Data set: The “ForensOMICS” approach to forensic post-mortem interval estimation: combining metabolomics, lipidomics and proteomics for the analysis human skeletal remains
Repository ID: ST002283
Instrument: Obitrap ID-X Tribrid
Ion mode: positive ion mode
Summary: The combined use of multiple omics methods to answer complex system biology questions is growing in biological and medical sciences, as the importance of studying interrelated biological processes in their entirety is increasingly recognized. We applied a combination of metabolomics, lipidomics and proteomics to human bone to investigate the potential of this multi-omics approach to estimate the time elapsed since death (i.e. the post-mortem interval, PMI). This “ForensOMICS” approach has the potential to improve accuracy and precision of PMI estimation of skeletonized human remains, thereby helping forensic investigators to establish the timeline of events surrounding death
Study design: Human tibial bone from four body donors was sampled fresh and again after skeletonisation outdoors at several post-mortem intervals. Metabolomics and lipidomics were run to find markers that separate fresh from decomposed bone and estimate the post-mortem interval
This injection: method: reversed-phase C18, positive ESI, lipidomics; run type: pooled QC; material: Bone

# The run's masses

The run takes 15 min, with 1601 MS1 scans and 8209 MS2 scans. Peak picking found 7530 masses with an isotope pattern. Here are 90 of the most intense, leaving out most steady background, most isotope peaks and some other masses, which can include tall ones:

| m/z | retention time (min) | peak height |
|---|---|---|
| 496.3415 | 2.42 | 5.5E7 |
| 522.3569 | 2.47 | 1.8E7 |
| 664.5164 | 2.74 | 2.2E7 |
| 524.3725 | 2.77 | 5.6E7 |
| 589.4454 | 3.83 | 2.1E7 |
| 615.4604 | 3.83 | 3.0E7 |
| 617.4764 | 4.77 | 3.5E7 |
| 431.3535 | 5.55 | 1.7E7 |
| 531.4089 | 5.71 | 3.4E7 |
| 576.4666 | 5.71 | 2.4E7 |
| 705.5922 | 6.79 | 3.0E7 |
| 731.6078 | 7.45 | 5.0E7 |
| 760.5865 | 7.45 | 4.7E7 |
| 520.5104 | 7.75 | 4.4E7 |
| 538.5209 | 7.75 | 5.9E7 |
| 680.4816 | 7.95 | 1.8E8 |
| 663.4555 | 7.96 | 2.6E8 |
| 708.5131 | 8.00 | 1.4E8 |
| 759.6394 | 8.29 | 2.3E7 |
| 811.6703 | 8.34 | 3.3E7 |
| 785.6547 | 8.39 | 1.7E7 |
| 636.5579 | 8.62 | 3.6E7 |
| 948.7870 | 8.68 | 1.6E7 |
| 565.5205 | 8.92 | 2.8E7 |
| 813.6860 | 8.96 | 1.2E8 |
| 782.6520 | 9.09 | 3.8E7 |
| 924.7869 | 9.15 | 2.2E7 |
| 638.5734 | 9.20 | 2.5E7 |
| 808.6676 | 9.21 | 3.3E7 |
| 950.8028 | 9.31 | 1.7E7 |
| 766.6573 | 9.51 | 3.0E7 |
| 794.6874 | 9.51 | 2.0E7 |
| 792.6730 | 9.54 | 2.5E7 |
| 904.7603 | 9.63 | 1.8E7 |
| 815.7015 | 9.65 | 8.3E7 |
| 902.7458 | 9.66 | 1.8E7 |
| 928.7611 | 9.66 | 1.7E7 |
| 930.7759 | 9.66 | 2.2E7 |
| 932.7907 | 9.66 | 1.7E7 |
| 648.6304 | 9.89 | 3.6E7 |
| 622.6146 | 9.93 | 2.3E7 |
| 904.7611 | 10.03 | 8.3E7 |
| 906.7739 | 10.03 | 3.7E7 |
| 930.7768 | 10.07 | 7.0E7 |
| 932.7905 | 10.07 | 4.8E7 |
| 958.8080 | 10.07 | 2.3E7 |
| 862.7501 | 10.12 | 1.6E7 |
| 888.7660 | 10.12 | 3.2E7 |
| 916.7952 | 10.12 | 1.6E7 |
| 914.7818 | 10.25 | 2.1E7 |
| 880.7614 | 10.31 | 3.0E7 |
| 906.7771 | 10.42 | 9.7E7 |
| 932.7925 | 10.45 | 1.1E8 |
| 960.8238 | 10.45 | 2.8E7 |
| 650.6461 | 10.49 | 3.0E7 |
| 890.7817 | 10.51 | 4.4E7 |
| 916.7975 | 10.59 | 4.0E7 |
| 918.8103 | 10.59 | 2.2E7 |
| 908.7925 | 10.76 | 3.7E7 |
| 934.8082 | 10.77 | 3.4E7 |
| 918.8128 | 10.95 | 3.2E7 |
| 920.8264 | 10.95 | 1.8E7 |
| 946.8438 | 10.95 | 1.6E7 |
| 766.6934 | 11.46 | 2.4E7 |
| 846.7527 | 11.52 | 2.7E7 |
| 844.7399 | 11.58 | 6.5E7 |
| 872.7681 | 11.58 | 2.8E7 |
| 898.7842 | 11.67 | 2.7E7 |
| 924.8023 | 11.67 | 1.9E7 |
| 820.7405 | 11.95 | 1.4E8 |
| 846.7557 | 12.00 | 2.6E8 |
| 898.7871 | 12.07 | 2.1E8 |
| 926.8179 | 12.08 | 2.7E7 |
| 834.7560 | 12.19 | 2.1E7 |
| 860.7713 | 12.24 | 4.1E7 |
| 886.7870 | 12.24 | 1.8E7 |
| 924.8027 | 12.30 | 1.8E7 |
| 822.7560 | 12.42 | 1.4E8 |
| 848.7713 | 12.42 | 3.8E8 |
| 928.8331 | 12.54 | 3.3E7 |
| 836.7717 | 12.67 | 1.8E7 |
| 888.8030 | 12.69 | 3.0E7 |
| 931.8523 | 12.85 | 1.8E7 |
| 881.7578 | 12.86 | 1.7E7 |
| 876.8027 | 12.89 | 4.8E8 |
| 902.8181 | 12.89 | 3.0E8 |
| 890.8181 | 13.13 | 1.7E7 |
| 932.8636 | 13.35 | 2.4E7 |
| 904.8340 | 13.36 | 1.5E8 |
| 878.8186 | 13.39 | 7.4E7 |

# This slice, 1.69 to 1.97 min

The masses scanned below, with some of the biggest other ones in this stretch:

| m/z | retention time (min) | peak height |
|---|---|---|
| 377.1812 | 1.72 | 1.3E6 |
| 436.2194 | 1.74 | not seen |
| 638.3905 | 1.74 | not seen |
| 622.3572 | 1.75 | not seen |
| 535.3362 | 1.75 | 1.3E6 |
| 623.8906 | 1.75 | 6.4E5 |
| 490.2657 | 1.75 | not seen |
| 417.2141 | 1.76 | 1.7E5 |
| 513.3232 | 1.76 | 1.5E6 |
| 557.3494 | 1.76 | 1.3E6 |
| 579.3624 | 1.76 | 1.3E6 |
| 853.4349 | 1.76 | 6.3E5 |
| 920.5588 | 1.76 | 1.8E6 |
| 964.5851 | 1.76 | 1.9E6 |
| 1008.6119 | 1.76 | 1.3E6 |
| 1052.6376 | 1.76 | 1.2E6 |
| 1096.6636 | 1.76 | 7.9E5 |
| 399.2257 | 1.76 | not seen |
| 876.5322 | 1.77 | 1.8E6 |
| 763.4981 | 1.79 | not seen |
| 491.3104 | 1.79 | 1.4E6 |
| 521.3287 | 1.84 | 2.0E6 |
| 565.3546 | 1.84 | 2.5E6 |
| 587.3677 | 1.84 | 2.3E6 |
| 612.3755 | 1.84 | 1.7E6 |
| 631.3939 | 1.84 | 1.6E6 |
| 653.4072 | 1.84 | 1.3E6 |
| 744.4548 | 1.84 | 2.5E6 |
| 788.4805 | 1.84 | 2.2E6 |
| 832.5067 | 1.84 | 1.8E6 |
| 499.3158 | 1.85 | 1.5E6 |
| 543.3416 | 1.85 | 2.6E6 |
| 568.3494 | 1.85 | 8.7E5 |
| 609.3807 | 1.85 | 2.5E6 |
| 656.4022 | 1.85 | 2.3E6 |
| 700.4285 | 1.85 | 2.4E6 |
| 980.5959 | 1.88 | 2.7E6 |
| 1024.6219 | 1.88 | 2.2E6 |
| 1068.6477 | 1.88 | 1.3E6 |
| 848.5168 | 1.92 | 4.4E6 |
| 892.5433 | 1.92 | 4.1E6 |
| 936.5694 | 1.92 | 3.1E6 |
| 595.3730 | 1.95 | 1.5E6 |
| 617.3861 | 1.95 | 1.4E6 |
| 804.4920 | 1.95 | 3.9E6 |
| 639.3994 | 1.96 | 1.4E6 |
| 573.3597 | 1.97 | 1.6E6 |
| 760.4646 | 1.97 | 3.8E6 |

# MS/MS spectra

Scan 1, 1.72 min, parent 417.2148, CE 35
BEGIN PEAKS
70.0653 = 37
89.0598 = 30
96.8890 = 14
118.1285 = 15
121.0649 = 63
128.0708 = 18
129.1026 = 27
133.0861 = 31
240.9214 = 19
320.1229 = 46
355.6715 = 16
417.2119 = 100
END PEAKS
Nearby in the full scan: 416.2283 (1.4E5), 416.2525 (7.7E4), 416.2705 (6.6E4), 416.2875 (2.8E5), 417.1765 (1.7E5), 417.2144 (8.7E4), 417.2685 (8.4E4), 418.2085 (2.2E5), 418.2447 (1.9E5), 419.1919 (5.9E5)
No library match. Formula candidates: C21H29N4O5+, score 0.09. Low-mass fragments fit 129.1026 C6H13N2O+, 128.0708 C6H10NO2+, 121.0649 C8H9O+, 89.0598 C4H9O2+, 70.0653 C4H8N+. Often a marker: 89.0598 (polyethylene glycol unit), 70.0653 (proline immonium); isomers are possible. The spectrum may be mixed.

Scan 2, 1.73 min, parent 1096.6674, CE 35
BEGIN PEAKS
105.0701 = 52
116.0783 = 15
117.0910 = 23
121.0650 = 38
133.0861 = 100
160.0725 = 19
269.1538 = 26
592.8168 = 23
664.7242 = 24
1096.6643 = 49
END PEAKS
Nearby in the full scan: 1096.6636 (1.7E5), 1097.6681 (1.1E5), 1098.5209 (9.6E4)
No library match. No formula scored well. Low-mass fragments fit 121.0650 C8H9O+, 117.0910 C6H13O2+, 105.0701 C8H9+.

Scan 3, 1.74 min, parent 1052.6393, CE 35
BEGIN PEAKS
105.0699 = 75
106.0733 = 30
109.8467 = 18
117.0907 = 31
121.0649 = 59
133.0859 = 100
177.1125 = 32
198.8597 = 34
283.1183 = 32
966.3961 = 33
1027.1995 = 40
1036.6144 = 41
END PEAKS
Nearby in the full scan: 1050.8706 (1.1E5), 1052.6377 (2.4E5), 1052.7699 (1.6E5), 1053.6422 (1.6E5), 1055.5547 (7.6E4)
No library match. No formula scored well. Low-mass fragments fit 121.0649 C8H9O+, 105.0699 C8H9+.

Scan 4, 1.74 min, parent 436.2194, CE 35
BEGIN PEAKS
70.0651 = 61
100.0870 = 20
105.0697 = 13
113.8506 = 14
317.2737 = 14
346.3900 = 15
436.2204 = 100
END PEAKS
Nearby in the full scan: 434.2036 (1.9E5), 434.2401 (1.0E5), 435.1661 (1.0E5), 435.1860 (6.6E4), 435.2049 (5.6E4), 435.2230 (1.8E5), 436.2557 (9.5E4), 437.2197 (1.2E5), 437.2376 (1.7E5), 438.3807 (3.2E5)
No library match. No formula scored well. Low-mass fragments fit 105.0697 C8H9+, 100.0870 C4H10N3+, 70.0651 C4H8N+. Often a marker: 70.0651 (proline immonium); isomers are possible.

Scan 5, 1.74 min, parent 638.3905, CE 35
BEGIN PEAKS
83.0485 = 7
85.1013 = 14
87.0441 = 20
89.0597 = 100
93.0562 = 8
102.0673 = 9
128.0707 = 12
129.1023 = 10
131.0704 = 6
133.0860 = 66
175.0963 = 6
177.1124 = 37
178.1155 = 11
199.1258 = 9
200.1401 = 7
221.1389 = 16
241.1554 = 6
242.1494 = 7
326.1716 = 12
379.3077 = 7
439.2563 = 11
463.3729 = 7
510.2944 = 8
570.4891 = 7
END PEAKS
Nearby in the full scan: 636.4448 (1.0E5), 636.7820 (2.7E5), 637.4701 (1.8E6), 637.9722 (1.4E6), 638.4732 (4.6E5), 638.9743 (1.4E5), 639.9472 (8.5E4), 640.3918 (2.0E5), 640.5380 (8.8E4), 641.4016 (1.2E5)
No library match. No formula scored well. Low-mass fragments fit 131.0704 C6H11O3+, 129.1023 C6H13N2O+, 128.0707 C6H10NO2+, 89.0597 C4H9O2+, 87.0441 C4H7O2+, 85.1013 C6H13+. Often a marker: 89.0597 (polyethylene glycol unit); isomers are possible.

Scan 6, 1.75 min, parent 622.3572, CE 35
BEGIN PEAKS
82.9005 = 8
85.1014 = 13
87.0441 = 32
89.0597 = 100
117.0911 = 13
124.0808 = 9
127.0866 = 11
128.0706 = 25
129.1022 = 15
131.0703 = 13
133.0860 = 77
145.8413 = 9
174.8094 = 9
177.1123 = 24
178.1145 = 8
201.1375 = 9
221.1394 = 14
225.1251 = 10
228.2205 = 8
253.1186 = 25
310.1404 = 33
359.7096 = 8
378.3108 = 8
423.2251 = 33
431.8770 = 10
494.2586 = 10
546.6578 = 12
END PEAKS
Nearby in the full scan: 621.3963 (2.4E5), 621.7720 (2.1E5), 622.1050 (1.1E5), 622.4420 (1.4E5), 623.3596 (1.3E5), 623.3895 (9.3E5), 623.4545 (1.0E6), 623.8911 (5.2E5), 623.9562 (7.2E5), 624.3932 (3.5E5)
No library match. No formula scored well. Low-mass fragments fit 131.0703 C6H11O3+, 129.1022 C6H13N2O+, 128.0706 C6H10NO2+, 127.0866 C6H11N2O+, 117.0911 C6H13O2+, 89.0597 C4H9O2+, 87.0441 C4H7O2+, 85.1014 C6H13+. Often a marker: 89.0597 (polyethylene glycol unit); isomers are possible.

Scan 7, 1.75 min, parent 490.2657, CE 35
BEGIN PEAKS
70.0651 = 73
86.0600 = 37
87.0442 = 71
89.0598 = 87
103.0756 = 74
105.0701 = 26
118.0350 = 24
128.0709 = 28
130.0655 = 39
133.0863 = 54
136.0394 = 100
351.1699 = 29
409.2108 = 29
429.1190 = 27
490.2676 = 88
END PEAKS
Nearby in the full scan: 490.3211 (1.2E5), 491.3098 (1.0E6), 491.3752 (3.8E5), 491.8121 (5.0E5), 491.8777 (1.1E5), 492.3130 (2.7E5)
Best ion formula, uncertain: C24H36N5O6+. A better scan would help confirm this. Estimated probability 0.70.
Peak assignments:
70.0651 = C4H8N+
86.0600 = C4H8NO+
87.0442 = C4H7O2+
103.0756 = C5H11O2+
105.0701 = C8H9+
128.0709 = C6H10NO2+
130.0655 = C9H8N+
136.0394 = C7H6NO2+
351.1699 = C21H23N2O3+
490.2676 = C24H36N5O6+ (precursor)

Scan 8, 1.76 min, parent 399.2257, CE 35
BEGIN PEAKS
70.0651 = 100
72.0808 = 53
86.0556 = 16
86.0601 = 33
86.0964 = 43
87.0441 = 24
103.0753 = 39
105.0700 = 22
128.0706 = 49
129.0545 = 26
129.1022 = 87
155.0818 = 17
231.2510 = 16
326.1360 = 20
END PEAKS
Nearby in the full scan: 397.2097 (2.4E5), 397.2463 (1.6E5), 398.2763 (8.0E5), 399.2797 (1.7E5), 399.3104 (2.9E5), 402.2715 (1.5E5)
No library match. No formula scored well. Low-mass fragments fit 155.0818 C7H11N2O2+, 129.1022 C6H13N2O+, 129.0545 C6H9O3+, 128.0706 C6H10NO2+, 105.0700 C8H9+, 103.0753 C5H11O2+, 87.0441 C4H7O2+, 86.0964 C5H12N+, 86.0601 C4H8NO+, 72.0808 C4H10N+, 70.0651 C4H8N+. Often a marker: 86.0964 (leucine or isoleucine immonium), 70.0651 (proline immonium); isomers are possible.

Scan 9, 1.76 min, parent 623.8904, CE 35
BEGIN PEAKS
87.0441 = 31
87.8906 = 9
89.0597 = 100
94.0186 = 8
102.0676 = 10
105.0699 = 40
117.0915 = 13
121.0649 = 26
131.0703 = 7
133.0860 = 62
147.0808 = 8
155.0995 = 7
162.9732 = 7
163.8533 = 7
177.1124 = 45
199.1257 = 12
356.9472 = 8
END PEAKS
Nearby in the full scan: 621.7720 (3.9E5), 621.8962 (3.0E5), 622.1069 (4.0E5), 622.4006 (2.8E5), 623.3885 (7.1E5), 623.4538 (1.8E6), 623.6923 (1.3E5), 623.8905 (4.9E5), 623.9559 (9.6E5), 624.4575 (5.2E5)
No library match. No formula scored well. Low-mass fragments fit 131.0703 C6H11O3+, 121.0649 C8H9O+, 117.0915 C6H13O2+, 105.0699 C8H9+, 89.0597 C4H9O2+, 87.0441 C4H7O2+. Often a marker: 89.0597 (polyethylene glycol unit); isomers are possible. The spectrum may be mixed.

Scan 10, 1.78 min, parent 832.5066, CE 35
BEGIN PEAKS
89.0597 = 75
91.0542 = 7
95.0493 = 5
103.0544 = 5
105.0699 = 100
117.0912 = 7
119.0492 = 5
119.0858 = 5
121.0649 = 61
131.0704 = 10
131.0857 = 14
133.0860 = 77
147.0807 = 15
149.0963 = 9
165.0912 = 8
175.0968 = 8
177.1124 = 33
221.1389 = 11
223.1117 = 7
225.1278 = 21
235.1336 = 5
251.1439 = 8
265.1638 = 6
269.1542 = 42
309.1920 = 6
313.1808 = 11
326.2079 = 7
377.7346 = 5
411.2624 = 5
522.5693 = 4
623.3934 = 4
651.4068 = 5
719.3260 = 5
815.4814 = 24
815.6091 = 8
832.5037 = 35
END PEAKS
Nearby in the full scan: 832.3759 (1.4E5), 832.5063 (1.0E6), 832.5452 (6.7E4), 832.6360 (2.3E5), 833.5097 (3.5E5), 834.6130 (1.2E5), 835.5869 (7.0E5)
Likely formula C42H70O15 ([M+NH4]+, ion C42H74NO15+). Estimated probability 0.82.
Peak assignments:
89.0597 = C4H9O2+
91.0542 = C7H7+
95.0493 = C6H7O+
103.0544 = C8H7+
105.0699 = C8H9+
117.0912 = C6H13O2+
119.0492 = C8H7O+
119.0858 = C9H11+
121.0649 = C8H9O+
131.0704 = C6H11O3+
131.0857 = C10H11+
147.0807 = C10H11O+
149.0963 = C10H13O+
165.0912 = C10H13O2+
175.0968 = C8H15O4+
221.1389 = C10H21O5+
223.1117 = C16H15O+
225.1278 = C16H17O+
235.1336 = C14H19O3+
251.1439 = C18H19O+
265.1638 = C12H25O6+
269.1542 = C18H21O2+
309.1920 = C14H29O7+
313.1808 = C20H25O3+
815.4814 = C42H71O15+ (NH3 lost)
832.5037 = C42H74NO15+ (precursor)

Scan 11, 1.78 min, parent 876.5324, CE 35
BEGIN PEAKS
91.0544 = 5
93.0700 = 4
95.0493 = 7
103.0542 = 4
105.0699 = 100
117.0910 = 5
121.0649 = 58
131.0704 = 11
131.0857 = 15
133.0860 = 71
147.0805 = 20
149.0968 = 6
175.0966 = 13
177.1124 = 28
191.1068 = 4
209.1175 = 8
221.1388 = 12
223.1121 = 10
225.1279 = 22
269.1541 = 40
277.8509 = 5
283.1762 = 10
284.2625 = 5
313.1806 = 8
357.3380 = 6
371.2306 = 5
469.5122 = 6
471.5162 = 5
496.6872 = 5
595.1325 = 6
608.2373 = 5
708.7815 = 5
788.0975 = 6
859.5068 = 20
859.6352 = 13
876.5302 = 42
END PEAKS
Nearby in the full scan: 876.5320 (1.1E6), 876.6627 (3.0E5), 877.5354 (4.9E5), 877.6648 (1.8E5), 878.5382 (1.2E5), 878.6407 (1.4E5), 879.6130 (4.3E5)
Best ion formula, uncertain: C44H78NO16+. Estimated probability 0.71.
Peak assignments:
91.0544 = C7H7+
93.0700 = C7H9+
95.0493 = C6H7O+
103.0542 = C8H7+
105.0699 = C8H9+
117.0910 = C6H13O2+
121.0649 = C8H9O+
131.0704 = C6H11O3+
131.0857 = C10H11+
147.0805 = C10H11O+
149.0968 = C10H13O+
175.0966 = C8H15O4+
191.1068 = C12H15O2+
209.1175 = C12H17O3+
221.1388 = C10H21O5+
223.1121 = C16H15O+
225.1279 = C16H17O+
269.1541 = C18H21O2+
283.1762 = C12H27O7+
313.1806 = C20H25O3+
357.3380 = C22H45O3+
859.5068 = C44H75O16+ (NH3 lost)
876.5302 = C44H78NO16+ (precursor)
Chance of each structure for C44H74O16 [M+NH4]+:
OCCOCCOCCOCCOCCOCCOCCOCCOCCOCCOCCOCCOCCOCCOCCOc1ccc(CCc2ccccc2)cc1 (in silico) (0.06)
CC(c1ccccc1)c1ccc(OCCOCCOCCOCCOCCOCCOCCOCCOCCOCCOCCOCCOCCOCCOCCO)cc1 (in silico) (0.04)
none of these (0.90)

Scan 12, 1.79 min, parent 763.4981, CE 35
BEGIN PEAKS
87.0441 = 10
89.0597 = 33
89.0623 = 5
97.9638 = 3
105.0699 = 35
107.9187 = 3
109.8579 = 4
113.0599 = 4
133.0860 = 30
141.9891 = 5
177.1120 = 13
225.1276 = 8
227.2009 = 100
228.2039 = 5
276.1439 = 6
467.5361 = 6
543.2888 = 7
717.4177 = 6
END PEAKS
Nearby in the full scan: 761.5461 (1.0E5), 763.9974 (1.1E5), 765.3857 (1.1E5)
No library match. No formula scored well. Low-mass fragments fit 105.0699 C8H9+, 89.0597 C4H9O2+, 87.0441 C4H7O2+. Often a marker: 89.0597 (polyethylene glycol unit); isomers are possible.

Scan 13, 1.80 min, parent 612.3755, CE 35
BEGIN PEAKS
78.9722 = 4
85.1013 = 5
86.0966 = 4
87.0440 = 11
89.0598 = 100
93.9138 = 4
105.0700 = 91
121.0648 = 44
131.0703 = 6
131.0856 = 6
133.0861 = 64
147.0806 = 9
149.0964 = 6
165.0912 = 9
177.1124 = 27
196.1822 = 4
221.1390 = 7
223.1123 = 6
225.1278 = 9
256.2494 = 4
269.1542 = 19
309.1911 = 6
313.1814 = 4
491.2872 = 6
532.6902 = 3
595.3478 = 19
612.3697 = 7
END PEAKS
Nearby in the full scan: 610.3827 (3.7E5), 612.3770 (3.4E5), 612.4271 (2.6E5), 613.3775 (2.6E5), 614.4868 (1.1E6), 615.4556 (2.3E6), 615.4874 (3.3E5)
Likely formula C32H50O10 ([M+NH4]+, ion C32H54NO10+). Estimated probability 0.89.
Peak assignments:
85.1013 = C6H13+
87.0440 = C4H7O2+
89.0598 = C4H9O2+
105.0700 = C8H9+
121.0648 = C8H9O+
131.0703 = C6H11O3+
131.0856 = C10H11+
147.0806 = C10H11O+
149.0964 = C10H13O+
165.0912 = C10H13O2+
221.1390 = C10H21O5+
223.1123 = C16H15O+
225.1278 = C16H17O+
269.1542 = C18H21O2+
309.1911 = C14H29O7+
491.2872 = C24H43O10+ (C8H11N lost)
595.3478 = C32H51O10+ (NH3 lost)
612.3697 = C32H54NO10+ (precursor)
Chance of each structure for C32H50O10 [M+NH4]+:
CC(c1ccccc1)c1ccc(OCCOCCOCCOCCOCCOCCOCCOCCOCCO)cc1 (in silico) (0.09)
OCCOCCOCCOCCOCCOCCOCCOCCOCCOc1ccccc1CCc1ccccc1 (in silico) (0.03)
none of these (0.88)

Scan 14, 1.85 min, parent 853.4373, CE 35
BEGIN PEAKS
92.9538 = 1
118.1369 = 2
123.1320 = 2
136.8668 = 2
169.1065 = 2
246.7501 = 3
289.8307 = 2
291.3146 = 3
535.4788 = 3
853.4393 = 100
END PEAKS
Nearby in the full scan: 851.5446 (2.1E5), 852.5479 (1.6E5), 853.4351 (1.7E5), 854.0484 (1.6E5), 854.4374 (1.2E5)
Best ion formula, uncertain: C42H70KO15+. Another ion of the same compound would help confirm this.

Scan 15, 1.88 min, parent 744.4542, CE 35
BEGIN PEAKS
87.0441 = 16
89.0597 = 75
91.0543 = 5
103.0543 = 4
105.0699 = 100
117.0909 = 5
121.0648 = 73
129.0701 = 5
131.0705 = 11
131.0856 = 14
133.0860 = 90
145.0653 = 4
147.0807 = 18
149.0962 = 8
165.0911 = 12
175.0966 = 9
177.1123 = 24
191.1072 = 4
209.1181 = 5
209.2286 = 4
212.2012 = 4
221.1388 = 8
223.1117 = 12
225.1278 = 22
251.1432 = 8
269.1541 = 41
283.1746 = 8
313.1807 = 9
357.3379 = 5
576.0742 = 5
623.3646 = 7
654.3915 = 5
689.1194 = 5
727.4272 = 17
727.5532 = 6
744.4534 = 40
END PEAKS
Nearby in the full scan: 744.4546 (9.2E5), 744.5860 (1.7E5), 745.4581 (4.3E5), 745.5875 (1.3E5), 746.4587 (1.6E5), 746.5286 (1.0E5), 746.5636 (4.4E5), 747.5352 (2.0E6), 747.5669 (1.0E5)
Likely formula C38H62O13 ([M+NH4]+, ion C38H66NO13+). Estimated probability 0.89.
Peak assignments:
87.0441 = C4H7O2+
89.0597 = C4H9O2+
91.0543 = C7H7+
103.0543 = C8H7+
105.0699 = C8H9+
117.0909 = C6H13O2+
121.0648 = C8H9O+
129.0701 = C10H9+
131.0705 = C6H11O3+
131.0856 = C10H11+
147.0807 = C10H11O+
149.0962 = C10H13O+
165.0911 = C10H13O2+
175.0966 = C8H15O4+
191.1072 = C12H15O2+
209.1181 = C12H17O3+
212.2012 = C13H26NO+
221.1388 = C10H21O5+
223.1117 = C16H15O+
225.1278 = C16H17O+
251.1432 = C18H19O+
269.1541 = C18H21O2+
283.1746 = C12H27O7+
313.1807 = C20H25O3+
357.3379 = C22H45O3+
623.3646 = C30H55O13+ (C8H11N lost)
727.4272 = C38H63O13+ (NH3 lost)
744.4534 = C38H66NO13+ (precursor)

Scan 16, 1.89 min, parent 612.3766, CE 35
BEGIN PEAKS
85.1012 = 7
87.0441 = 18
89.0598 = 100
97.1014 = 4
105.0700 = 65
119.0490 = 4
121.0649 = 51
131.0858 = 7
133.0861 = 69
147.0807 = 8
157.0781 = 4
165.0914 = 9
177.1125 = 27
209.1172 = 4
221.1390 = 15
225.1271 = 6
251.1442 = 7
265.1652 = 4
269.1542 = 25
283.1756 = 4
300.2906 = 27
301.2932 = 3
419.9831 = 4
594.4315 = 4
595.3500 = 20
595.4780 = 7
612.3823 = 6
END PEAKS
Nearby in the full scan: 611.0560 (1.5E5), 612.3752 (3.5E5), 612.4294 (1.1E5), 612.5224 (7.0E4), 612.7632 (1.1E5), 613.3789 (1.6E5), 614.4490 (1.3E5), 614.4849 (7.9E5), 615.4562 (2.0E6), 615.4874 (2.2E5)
The ion is C32H54NO10+. Estimated probability 0.90.
Peak assignments:
85.1012 = C6H13+
87.0441 = C4H7O2+
89.0598 = C4H9O2+
105.0700 = C8H9+
121.0649 = C8H9O+
131.0858 = C10H11+
147.0807 = C10H11O+
165.0914 = C10H13O2+
221.1390 = C10H21O5+
225.1271 = C16H17O+
251.1442 = C18H19O+
269.1542 = C18H21O2+
283.1756 = C12H27O7+
300.2906 = C18H38NO2+
595.3500 = C32H51O10+ (NH3 lost)

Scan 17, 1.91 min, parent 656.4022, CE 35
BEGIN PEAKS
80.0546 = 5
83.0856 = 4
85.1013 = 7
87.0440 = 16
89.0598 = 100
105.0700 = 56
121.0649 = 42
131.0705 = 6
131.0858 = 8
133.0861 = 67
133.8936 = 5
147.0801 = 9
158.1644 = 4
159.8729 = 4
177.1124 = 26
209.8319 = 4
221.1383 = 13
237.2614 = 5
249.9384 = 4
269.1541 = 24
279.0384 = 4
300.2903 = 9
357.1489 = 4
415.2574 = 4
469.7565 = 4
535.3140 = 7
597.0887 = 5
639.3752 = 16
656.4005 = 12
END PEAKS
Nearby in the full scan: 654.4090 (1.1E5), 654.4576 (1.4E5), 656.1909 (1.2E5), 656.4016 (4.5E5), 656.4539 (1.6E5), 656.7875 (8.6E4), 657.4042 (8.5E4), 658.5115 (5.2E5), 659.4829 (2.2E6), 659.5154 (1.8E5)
Likely formula C34H54O11 ([M+NH4]+, ion C34H58NO11+). Estimated probability 0.94.
Peak assignments:
83.0856 = C6H11+
85.1013 = C6H13+
87.0440 = C4H7O2+
89.0598 = C4H9O2+
105.0700 = C8H9+
121.0649 = C8H9O+
131.0705 = C6H11O3+
131.0858 = C10H11+
147.0801 = C10H11O+
221.1383 = C10H21O5+
269.1541 = C18H21O2+
300.2903 = C18H38NO2+
357.1489 = C24H21O3+
639.3752 = C34H55O11+ (NH3 lost)
656.4005 = C34H58NO11+ (precursor)
Chance of each structure for C34H54O11 [M+NH4]+:
CC(c1ccccc1)c1ccc(OCCOCCOCCOCCOCCOCCOCCOCCOCCOCCO)cc1 (in silico) (0.08)
CC(c1ccccc1)c1ccccc1OCCOCCOCCOCCOCCOCCOCCOCCOCCOCCO (in silico) (0.03)
none of these (0.89)

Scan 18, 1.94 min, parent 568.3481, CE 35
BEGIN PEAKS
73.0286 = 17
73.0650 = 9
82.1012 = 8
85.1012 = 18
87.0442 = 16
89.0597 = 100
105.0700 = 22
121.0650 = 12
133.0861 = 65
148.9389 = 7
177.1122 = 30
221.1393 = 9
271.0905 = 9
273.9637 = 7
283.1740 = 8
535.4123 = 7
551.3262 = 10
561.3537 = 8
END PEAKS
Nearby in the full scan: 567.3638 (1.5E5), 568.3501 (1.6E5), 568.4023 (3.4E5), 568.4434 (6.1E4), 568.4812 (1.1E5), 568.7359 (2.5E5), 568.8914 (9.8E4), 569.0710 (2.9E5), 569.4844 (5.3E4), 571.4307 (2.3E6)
Likely formula C30H46O9 ([M+NH4]+, ion C30H50NO9+). Estimated probability 0.92.
Peak assignments:
73.0286 = C3H5O2+
73.0650 = C4H9O+
85.1012 = C6H13+
87.0442 = C4H7O2+
89.0597 = C4H9O2+
105.0700 = C8H9+
121.0650 = C8H9O+
221.1393 = C10H21O5+
283.1740 = C12H27O7+
Chance of each structure for C30H46O9 [M+NH4]+:
CC(c1ccccc1)c1ccc(OCCOCCOCCOCCOCCOCCOCCOCCO)cc1 (in silico) (0.17)
none of these (0.83)

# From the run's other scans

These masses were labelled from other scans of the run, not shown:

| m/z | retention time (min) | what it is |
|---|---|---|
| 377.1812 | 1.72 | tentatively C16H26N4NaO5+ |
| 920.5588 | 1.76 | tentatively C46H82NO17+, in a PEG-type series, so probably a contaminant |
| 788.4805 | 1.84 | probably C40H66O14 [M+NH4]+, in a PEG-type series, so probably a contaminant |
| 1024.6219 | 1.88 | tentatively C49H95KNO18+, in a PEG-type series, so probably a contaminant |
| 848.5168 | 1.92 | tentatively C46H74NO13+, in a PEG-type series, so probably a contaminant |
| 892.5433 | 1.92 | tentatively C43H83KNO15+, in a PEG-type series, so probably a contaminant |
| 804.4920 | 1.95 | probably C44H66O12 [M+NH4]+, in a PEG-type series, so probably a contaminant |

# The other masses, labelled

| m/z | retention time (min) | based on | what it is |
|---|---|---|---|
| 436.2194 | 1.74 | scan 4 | unassigned |
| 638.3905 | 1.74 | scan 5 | unassigned |
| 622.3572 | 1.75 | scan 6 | unassigned |
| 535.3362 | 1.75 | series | likely an ethoxylated polymer, in a series with steps of C2H4O |
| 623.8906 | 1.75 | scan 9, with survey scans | probably an isotope peak of 623.3889 |
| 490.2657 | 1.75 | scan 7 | tentatively C24H36N5O6+ (not in the survey scan, so doubtful) |
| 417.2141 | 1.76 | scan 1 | unassigned |
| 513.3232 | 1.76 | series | likely an ethoxylated polymer, in a series with steps of C2H4O |
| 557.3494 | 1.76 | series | likely an ethoxylated polymer, in a series with steps of C2H4O |
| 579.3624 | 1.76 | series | likely an ethoxylated polymer, in a series with steps of C2H4O |
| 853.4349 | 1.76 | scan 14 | tentatively C42H70KO15+ |
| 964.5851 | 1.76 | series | likely an ethoxylated polymer, in a series with steps of C2H4O |
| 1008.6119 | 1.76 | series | likely an ethoxylated polymer, in a series with steps of C2H4O |
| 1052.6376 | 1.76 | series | likely an ethoxylated polymer, in a series with steps of C2H4O |
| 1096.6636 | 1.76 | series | likely an ethoxylated polymer, in a series with steps of C2H4O |
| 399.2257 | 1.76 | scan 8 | unassigned |
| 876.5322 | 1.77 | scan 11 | tentatively C44H78NO16+, in a PEG-type series, so probably a contaminant |
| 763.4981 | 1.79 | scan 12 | unassigned |
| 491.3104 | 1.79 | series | likely an ethoxylated polymer, in a series with steps of C2H4O |
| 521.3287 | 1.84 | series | likely an ethoxylated polymer, in a series with steps of C2H4O |
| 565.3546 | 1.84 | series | likely an ethoxylated polymer, in a series with steps of C2H4O |
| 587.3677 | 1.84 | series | likely an ethoxylated polymer, in a series with steps of C2H4O |
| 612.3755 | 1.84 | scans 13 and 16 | probably C32H50O10 [M+NH4]+, in a PEG-type series, so probably a contaminant |
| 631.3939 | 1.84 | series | likely an ethoxylated polymer, in a series with steps of C2H4O |
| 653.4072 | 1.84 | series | likely an ethoxylated polymer, in a series with steps of C2H4O |
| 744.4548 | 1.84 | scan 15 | probably C38H62O13 [M+NH4]+, in a PEG-type series, so probably a contaminant |
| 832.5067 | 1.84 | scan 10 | probably C42H70O15 [M+NH4]+, in a PEG-type series, so probably a contaminant |
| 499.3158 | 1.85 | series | likely an ethoxylated polymer, in a series with steps of C2H4O |
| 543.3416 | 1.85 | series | likely an ethoxylated polymer, in a series with steps of C2H4O |
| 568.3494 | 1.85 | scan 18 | probably C30H46O9 [M+NH4]+, in a PEG-type series, so probably a contaminant |
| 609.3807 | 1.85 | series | likely an ethoxylated polymer, in a series with steps of C2H4O |
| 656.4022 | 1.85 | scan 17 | probably C34H54O11 [M+NH4]+, in a PEG-type series, so probably a contaminant |
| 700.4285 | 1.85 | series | likely an ethoxylated polymer, in a series with steps of C2H4O |
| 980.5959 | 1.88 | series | likely an ethoxylated polymer, in a series with steps of C2H4O |
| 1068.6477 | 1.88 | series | likely an ethoxylated polymer, in a series with steps of C2H4O |
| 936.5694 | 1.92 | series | likely an ethoxylated polymer, in a series with steps of C2H4O |
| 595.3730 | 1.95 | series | likely an ethoxylated polymer, in a series with steps of C2H4O |
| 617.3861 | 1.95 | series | likely an ethoxylated polymer, in a series with steps of C2H4O |
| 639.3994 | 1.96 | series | likely an ethoxylated polymer, in a series with steps of C2H4O |
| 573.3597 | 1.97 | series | likely an ethoxylated polymer, in a series with steps of C2H4O |
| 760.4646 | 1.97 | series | likely an ethoxylated polymer, in a series with steps of C2H4O |